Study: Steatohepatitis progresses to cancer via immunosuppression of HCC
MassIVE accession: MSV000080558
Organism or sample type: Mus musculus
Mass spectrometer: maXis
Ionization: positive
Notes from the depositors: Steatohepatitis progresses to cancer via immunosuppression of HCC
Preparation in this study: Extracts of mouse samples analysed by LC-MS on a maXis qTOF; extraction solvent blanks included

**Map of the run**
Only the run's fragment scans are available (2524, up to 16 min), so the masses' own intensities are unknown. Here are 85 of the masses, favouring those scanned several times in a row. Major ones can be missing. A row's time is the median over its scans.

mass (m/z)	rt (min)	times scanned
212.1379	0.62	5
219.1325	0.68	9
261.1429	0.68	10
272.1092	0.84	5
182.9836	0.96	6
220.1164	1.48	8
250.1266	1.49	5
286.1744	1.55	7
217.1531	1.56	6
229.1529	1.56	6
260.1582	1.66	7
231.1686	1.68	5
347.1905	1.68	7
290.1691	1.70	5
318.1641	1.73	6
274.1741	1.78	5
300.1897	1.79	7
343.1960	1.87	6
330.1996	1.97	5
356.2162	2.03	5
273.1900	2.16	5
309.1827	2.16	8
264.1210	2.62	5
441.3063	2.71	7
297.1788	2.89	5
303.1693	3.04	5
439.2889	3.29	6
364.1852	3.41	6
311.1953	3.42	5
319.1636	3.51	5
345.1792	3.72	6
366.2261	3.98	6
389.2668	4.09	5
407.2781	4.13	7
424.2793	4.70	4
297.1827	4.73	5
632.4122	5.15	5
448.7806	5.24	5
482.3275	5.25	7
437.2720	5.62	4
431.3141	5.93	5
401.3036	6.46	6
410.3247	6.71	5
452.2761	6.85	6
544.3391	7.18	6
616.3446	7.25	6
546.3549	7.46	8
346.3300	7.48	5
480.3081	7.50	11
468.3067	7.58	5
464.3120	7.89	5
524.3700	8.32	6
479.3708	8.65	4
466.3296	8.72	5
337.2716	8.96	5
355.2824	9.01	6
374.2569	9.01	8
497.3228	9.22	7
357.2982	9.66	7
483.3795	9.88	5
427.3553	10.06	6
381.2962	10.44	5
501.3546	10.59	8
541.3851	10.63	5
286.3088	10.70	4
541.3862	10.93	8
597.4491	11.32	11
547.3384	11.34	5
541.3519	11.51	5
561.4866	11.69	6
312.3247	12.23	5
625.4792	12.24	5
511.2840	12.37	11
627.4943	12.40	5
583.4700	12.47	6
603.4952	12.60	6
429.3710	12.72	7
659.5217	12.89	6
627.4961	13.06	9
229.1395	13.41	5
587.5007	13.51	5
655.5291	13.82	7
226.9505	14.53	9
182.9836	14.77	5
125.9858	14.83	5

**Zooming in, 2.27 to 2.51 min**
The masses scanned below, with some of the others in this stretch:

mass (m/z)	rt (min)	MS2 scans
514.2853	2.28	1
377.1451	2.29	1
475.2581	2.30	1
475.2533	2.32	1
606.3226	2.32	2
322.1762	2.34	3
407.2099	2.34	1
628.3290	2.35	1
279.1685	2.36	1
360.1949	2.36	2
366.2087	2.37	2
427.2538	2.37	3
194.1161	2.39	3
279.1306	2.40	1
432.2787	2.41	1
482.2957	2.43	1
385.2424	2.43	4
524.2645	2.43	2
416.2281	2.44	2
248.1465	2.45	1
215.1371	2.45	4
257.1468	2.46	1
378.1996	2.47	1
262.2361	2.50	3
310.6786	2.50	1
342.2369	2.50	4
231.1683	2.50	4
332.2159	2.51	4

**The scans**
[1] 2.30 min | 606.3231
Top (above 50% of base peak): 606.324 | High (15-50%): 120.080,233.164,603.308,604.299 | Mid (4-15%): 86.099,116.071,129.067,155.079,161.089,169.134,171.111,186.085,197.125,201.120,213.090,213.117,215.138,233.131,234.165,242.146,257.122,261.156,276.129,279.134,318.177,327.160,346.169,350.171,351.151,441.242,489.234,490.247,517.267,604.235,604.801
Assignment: C28H44N7O8+; most likely C28H43N7O8 as [M+H]+. No structure assigned. Likely class: Polypeptides. This scan alone may not settle the call.
Assigned peaks: m/z 606.324 C28H44N7O8+ precursor; m/z 517.267 C26H37N4O7+ (C2H7N3O lost); m/z 441.242 C19H33N6O6+; m/z 351.151 C12H23N4O8+; m/z 276.129 C9H18N5O5+; m/z 242.146 C6H20N5O5+; m/z 233.164 C14H21N2O+; m/z 233.131 C18H17+; m/z 215.138 C10H19N2O3+; m/z 213.090 C14H13O2+; m/z 197.125 C8H15N5O+•; m/z 169.134 C9H17N2O+; m/z 155.079 C5H9N5O+•; m/z 120.080 C8H10N+; m/z 116.071 C5H10NO2+

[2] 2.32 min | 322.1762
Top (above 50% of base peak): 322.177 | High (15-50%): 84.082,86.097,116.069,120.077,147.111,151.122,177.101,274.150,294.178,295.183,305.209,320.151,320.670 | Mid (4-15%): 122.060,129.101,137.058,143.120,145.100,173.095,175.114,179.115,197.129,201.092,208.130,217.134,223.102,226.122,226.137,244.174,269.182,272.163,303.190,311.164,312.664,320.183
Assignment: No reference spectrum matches. Formula: undetermined. Small ions: 147.111 C6H15N2O2+, 116.069 C5H10NO2+.

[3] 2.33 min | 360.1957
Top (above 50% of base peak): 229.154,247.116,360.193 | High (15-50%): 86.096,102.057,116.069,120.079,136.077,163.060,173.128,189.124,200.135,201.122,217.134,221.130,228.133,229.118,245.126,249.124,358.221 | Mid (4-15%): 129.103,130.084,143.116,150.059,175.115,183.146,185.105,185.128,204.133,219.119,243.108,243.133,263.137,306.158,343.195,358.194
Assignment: Best ion formula, uncertain: C16H30N3O4S+. This spectrum alone may not be enough to confirm it.
Assigned peaks: m/z 360.193 C16H30N3O4S+ precursor; m/z 263.137 C14H19N2O3+; m/z 249.124 C10H21N2O3S+; m/z 245.126 C14H17N2O2+; m/z 243.133 C11H19N2O4+; m/z 243.108 C15H17NS+•; m/z 229.154 C11H21N2O3+; m/z 229.118 C10H17N2O4+; m/z 228.133 C10H18N3O3+; m/z 221.130 C9H21N2O2S+; m/z 219.119 C14H19S+; m/z 217.134 C13H17N2O+; m/z 204.133 C8H18N3O3+; m/z 201.122 C9H17N2O3+; m/z 189.124 C8H17N2O3+; m/z 185.128 C9H17N2O2+; m/z 185.105 C12H13N2+; m/z 175.115 C9H19OS+; m/z 173.128 C8H17N2O2+; m/z 143.116 C7H15N2O+; m/z 129.103 C6H13N2O+; m/z 86.096 C5H12N+

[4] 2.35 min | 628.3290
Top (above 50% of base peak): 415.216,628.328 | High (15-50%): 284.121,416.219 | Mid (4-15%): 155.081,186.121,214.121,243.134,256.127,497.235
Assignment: C27H46N7O10+; most likely C27H45N7O10 as [M+H]+. No structure assigned.
Ranked candidates for C27H45N7O10 [M+H]+: CCC(C)C(NC(=O)C(CCC(=O)O)NC(=O)CNC(=O)C1CCCN1C(=O)C(NC(=O)C(N)CC(N)=O)C(C)C)C(=O)O (in silico): 8%; CC(C)CC(NC(=O)C(CCC(=O)O)NC(=O)CNC(=O)C1CCCN1C(=O)C(NC(=O)C(N)CC(N)=O)C(C)C)C(=O)O (in silico): 3%; not listed: 89%
Assigned peaks: m/z 628.328 C27H46N7O10+ precursor; m/z 415.216 C18H31N4O7+; m/z 214.121 C14H16NO+; m/z 155.081 C7H11N2O2+

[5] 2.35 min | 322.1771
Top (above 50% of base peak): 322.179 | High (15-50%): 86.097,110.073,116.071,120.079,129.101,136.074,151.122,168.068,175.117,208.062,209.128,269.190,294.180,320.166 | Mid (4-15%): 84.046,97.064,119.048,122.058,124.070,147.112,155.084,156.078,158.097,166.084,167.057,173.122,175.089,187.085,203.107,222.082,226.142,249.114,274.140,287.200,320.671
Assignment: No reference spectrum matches. Formula: undetermined. Small ions: 155.084 C12H11+, 151.122 C9H15N2+, 147.112 C6H15N2O2+, 116.071 C5H10NO2+, 86.097 C5H12N+.

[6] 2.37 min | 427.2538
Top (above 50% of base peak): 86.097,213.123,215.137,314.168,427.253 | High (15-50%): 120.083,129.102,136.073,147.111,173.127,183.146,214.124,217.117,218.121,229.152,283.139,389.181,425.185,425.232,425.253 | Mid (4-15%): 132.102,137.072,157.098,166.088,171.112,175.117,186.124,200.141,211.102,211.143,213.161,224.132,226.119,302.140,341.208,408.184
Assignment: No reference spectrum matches. Formula: undetermined. Small ions: 132.102 C6H14NO2+, 86.097 C5H12N+.

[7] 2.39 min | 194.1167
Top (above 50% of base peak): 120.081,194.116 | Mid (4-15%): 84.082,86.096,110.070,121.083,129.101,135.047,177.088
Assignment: C11H16NO2+; most likely C11H15NO2 as [M+H]+. No structure assigned. This scan alone may not settle the call.
Assigned peaks: m/z 194.116 C11H16NO2+ precursor; m/z 120.081 C8H10N+ (C3H6O2 lost); m/z 86.096 C5H12N+; m/z 84.082 C5H10N+

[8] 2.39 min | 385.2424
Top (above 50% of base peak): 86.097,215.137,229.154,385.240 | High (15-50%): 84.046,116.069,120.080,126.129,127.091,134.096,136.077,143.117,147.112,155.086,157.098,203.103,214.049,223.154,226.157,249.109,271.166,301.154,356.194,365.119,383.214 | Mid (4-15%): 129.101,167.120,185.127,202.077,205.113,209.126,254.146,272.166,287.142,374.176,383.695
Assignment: C18H33N4O5+; most likely C18H32N4O5 as [M+H]+. No structure assigned. Likely class: Polypeptides. This scan alone may not settle the call.
Ranked candidates for C18H32N4O5 [M+H]+: CCC(C)C(N)C(=O)NCC(=O)N1CCCC1C(=O)NC(C(=O)O)C(C)C (in silico): 9%; CC(C)CC(N)C(=O)NCC(=O)N1CCCC1C(=O)NC(C(=O)O)C(C)C (in silico): 9%; not listed: 82%
Assigned peaks: m/z 385.240 C18H33N4O5+ precursor; m/z 271.166 C13H23N2O4+; m/z 229.154 C11H21N2O3+; m/z 226.157 C16H20N+; m/z 215.137 C10H19N2O3+; m/z 203.103 C8H15N2O4+; m/z 202.077 C16H10+•; m/z 185.127 C9H17N2O2+; m/z 147.112 C6H15N2O2+; m/z 143.117 C7H15N2O+; m/z 134.096 C9H12N+; m/z 129.101 C6H13N2O+; m/z 120.080 C8H10N+; m/z 86.097 C5H12N+

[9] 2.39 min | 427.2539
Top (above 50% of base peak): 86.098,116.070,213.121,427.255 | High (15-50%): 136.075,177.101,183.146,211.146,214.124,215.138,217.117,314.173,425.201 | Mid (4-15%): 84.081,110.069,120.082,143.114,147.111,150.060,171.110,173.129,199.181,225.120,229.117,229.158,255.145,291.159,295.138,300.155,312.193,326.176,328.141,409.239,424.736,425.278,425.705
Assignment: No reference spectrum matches. Formula: undetermined. Small ions: 147.111 C6H15N2O2+, 116.070 C5H10NO2+, 84.081 C5H10N+.

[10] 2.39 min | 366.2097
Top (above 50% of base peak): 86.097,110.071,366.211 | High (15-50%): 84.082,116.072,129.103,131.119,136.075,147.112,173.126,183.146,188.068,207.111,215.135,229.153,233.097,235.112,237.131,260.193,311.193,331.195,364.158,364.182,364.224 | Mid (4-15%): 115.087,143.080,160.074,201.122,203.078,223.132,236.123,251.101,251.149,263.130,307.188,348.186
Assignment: Best ion formula, uncertain: C17H28N5O4+. This scan alone may not settle the call.
Ranked candidates for C17H27N5O4 [M+H]+: CCC(C)C(NC(=O)C1CCCN1C(=O)C(N)Cc1cnc[nH]1)C(=O)O: 13%; CC(C)CC(NC(=O)C1CCCN1C(=O)C(N)Cc1cnc[nH]1)C(=O)O: 9%; COC(=O)C(NC(=O)C1CCCN1C(=O)C(N)Cc1cnc[nH]1)C(C)C (in silico): 3%; not listed: 75%
Assigned peaks: m/z 366.211 C17H28N5O4+ precursor; m/z 307.188 C16H25N3O3+•; m/z 263.130 C16H15N4+; m/z 251.149 C12H19N4O2+; m/z 251.101 C12H15N2O4+; m/z 229.153 C11H21N2O3+; m/z 223.132 C13H19O3+; m/z 203.078 C6H11N4O4+; m/z 201.122 C9H17N2O3+; m/z 160.074 C10H10NO+; m/z 147.112 C6H15N2O2+; m/z 143.080 C6H11N2O2+; m/z 136.075 C8H10NO+; m/z 115.087 C5H11N2O+; m/z 110.071 C5H8N3+; m/z 86.097 C5H12N+

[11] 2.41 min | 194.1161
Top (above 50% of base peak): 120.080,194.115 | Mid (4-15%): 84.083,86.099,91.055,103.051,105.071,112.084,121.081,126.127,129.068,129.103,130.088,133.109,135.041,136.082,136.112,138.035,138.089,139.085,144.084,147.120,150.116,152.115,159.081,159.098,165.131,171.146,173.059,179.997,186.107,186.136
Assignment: C11H16NO2+; most likely C11H15NO2 as [M+H]+. No structure assigned.
Assigned peaks: m/z 194.115 C11H16NO2+ precursor; m/z 136.112 C9H14N+ (C2H2O2 lost); m/z 120.080 C8H10N+ (C3H6O2 lost)

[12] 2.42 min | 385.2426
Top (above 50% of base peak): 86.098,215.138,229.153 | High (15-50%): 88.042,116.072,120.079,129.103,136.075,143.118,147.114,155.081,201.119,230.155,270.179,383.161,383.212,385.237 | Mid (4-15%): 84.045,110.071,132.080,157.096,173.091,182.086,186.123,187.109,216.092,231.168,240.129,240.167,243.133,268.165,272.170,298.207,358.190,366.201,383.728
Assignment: C18H33N4O5+; most likely C18H32N4O5 as [M+H]+. No structure assigned.
Assigned peaks: m/z 270.179 C13H24N3O3+; m/z 268.165 C13H22N3O3+; m/z 243.133 C11H19N2O4+; m/z 231.168 C11H23N2O3+; m/z 229.153 C11H21N2O3+; m/z 215.138 C10H19N2O3+; m/z 187.109 C11H13N3+•; m/z 186.123 C8H16N3O2+; m/z 173.091 C7H13N2O3+; m/z 157.096 C7H13N2O2+; m/z 155.081 C7H11N2O2+; m/z 143.118 C7H15N2O+; m/z 136.075 C8H10NO+; m/z 132.080 C9H10N+; m/z 110.071 C5H8N3+

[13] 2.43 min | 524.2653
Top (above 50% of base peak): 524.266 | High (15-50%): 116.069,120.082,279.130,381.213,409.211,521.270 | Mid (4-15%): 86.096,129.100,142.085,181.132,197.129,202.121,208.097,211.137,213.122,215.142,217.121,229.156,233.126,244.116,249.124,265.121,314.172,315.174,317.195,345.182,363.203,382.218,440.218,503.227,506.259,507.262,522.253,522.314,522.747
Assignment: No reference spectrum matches. Formula: undetermined. Small ions: 116.069 C5H10NO2+, 86.096 C5H12N+.

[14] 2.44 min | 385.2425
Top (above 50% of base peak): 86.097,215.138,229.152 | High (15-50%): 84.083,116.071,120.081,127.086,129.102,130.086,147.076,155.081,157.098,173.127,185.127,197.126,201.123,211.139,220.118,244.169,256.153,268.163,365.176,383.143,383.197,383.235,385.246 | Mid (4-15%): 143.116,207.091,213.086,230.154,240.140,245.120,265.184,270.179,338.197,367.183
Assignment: Best ion formula, uncertain: C18H33N4O5+.
Assigned peaks: m/z 385.246 C18H33N4O5+ precursor; m/z 270.179 C13H24N3O3+; m/z 268.163 C13H22N3O3+; m/z 265.184 C10H25N4O4+; m/z 256.153 C13H22NO4+; m/z 244.169 C16H22NO+; m/z 229.152 C11H21N2O3+; m/z 220.118 C9H18NO5+; m/z 215.138 C10H19N2O3+; m/z 213.086 C9H13N2O4+; m/z 211.139 C6H19N4O4+; m/z 207.091 C14H11N2+; m/z 201.123 C9H17N2O3+; m/z 197.126 C10H17N2O2+; m/z 185.127 C9H17N2O2+; m/z 173.127 C8H17N2O2+; m/z 155.081 C7H11N2O2+; m/z 147.076 C5H11N2O3+; m/z 143.116 C7H15N2O+; m/z 130.086 C6H12NO2+; m/z 129.102 C6H13N2O+; m/z 127.086 C6H11N2O+; m/z 120.081 C8H10N+; m/z 116.071 C5H10NO2+

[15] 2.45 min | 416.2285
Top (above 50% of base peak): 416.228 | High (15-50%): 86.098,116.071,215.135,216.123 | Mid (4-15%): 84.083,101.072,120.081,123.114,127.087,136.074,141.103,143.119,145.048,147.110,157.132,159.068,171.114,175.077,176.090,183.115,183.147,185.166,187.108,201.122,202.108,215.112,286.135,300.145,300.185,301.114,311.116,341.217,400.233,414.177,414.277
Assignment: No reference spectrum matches. Formula: undetermined. Small ions: 120.081 C8H10N+, 116.071 C5H10NO2+, 101.072 C4H9N2O+.

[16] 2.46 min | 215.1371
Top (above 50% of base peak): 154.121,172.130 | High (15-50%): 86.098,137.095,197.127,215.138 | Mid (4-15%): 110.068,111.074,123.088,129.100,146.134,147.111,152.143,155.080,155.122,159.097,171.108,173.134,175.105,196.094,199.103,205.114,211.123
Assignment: C10H19N2O3+; most likely C10H18N2O3 as [M+H]+. No structure assigned. This scan alone may not settle the call.
Ranked candidates for C10H18N2O3 [M+H]+: Dethiobiotin, CC1NC(=O)NC1CCCCCC(=O)O: 23%; not listed: 77%
Assigned peaks: m/z 215.138 C10H19N2O3+ precursor; m/z 197.127 C10H17N2O2+ (H2O lost); m/z 155.080 C7H11N2O2+ (C3H8O lost); m/z 154.121 C9H16NO+ (CH3NO2 lost); m/z 137.095 C9H13O+ (CH6N2O2 lost)

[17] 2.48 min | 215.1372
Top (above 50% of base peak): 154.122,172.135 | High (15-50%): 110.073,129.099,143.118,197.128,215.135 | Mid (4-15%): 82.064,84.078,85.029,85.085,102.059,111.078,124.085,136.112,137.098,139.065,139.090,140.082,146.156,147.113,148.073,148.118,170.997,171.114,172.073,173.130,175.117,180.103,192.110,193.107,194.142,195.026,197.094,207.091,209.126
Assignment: Best ion formula, uncertain: C10H19N2O3+.
Assigned peaks: m/z 197.128 C10H17N2O2+ (H2O lost); m/z 154.122 C9H16NO+ (CH3NO2 lost); m/z 147.113 C6H15N2O2+ (C4H4O lost); m/z 143.118 C7H15N2O+ (C3H4O2 lost); m/z 136.112 C9H14N+ (CH5NO3 lost); m/z 82.064 C5H8N+

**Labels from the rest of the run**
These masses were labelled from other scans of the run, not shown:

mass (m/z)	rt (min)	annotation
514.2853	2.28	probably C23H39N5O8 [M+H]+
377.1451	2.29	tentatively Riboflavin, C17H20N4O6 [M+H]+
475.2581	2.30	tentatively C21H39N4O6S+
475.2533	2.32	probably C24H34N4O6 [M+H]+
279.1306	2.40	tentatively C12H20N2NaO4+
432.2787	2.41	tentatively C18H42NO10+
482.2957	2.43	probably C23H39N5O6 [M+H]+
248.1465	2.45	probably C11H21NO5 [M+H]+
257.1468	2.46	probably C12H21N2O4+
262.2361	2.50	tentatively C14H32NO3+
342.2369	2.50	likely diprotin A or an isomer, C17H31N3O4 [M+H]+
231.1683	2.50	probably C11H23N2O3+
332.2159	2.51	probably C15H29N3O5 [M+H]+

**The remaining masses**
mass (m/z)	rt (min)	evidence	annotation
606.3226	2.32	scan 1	probably C28H43N7O8 [M+H]+
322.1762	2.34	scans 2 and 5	not assigned
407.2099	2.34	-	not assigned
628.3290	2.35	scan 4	probably C27H45N7O10 [M+H]+
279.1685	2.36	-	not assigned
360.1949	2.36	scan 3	tentatively C16H30N3O4S+
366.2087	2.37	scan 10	tentatively C17H28N5O4+
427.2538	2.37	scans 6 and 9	not assigned
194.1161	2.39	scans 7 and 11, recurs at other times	probably C11H15NO2 [M+H]+ (perhaps background, or a peak's tail)
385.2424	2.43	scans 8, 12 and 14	probably C18H32N4O5 [M+H]+
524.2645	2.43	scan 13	not assigned
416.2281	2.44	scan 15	not assigned
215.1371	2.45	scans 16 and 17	probably C10H18N2O3 [M+H]+
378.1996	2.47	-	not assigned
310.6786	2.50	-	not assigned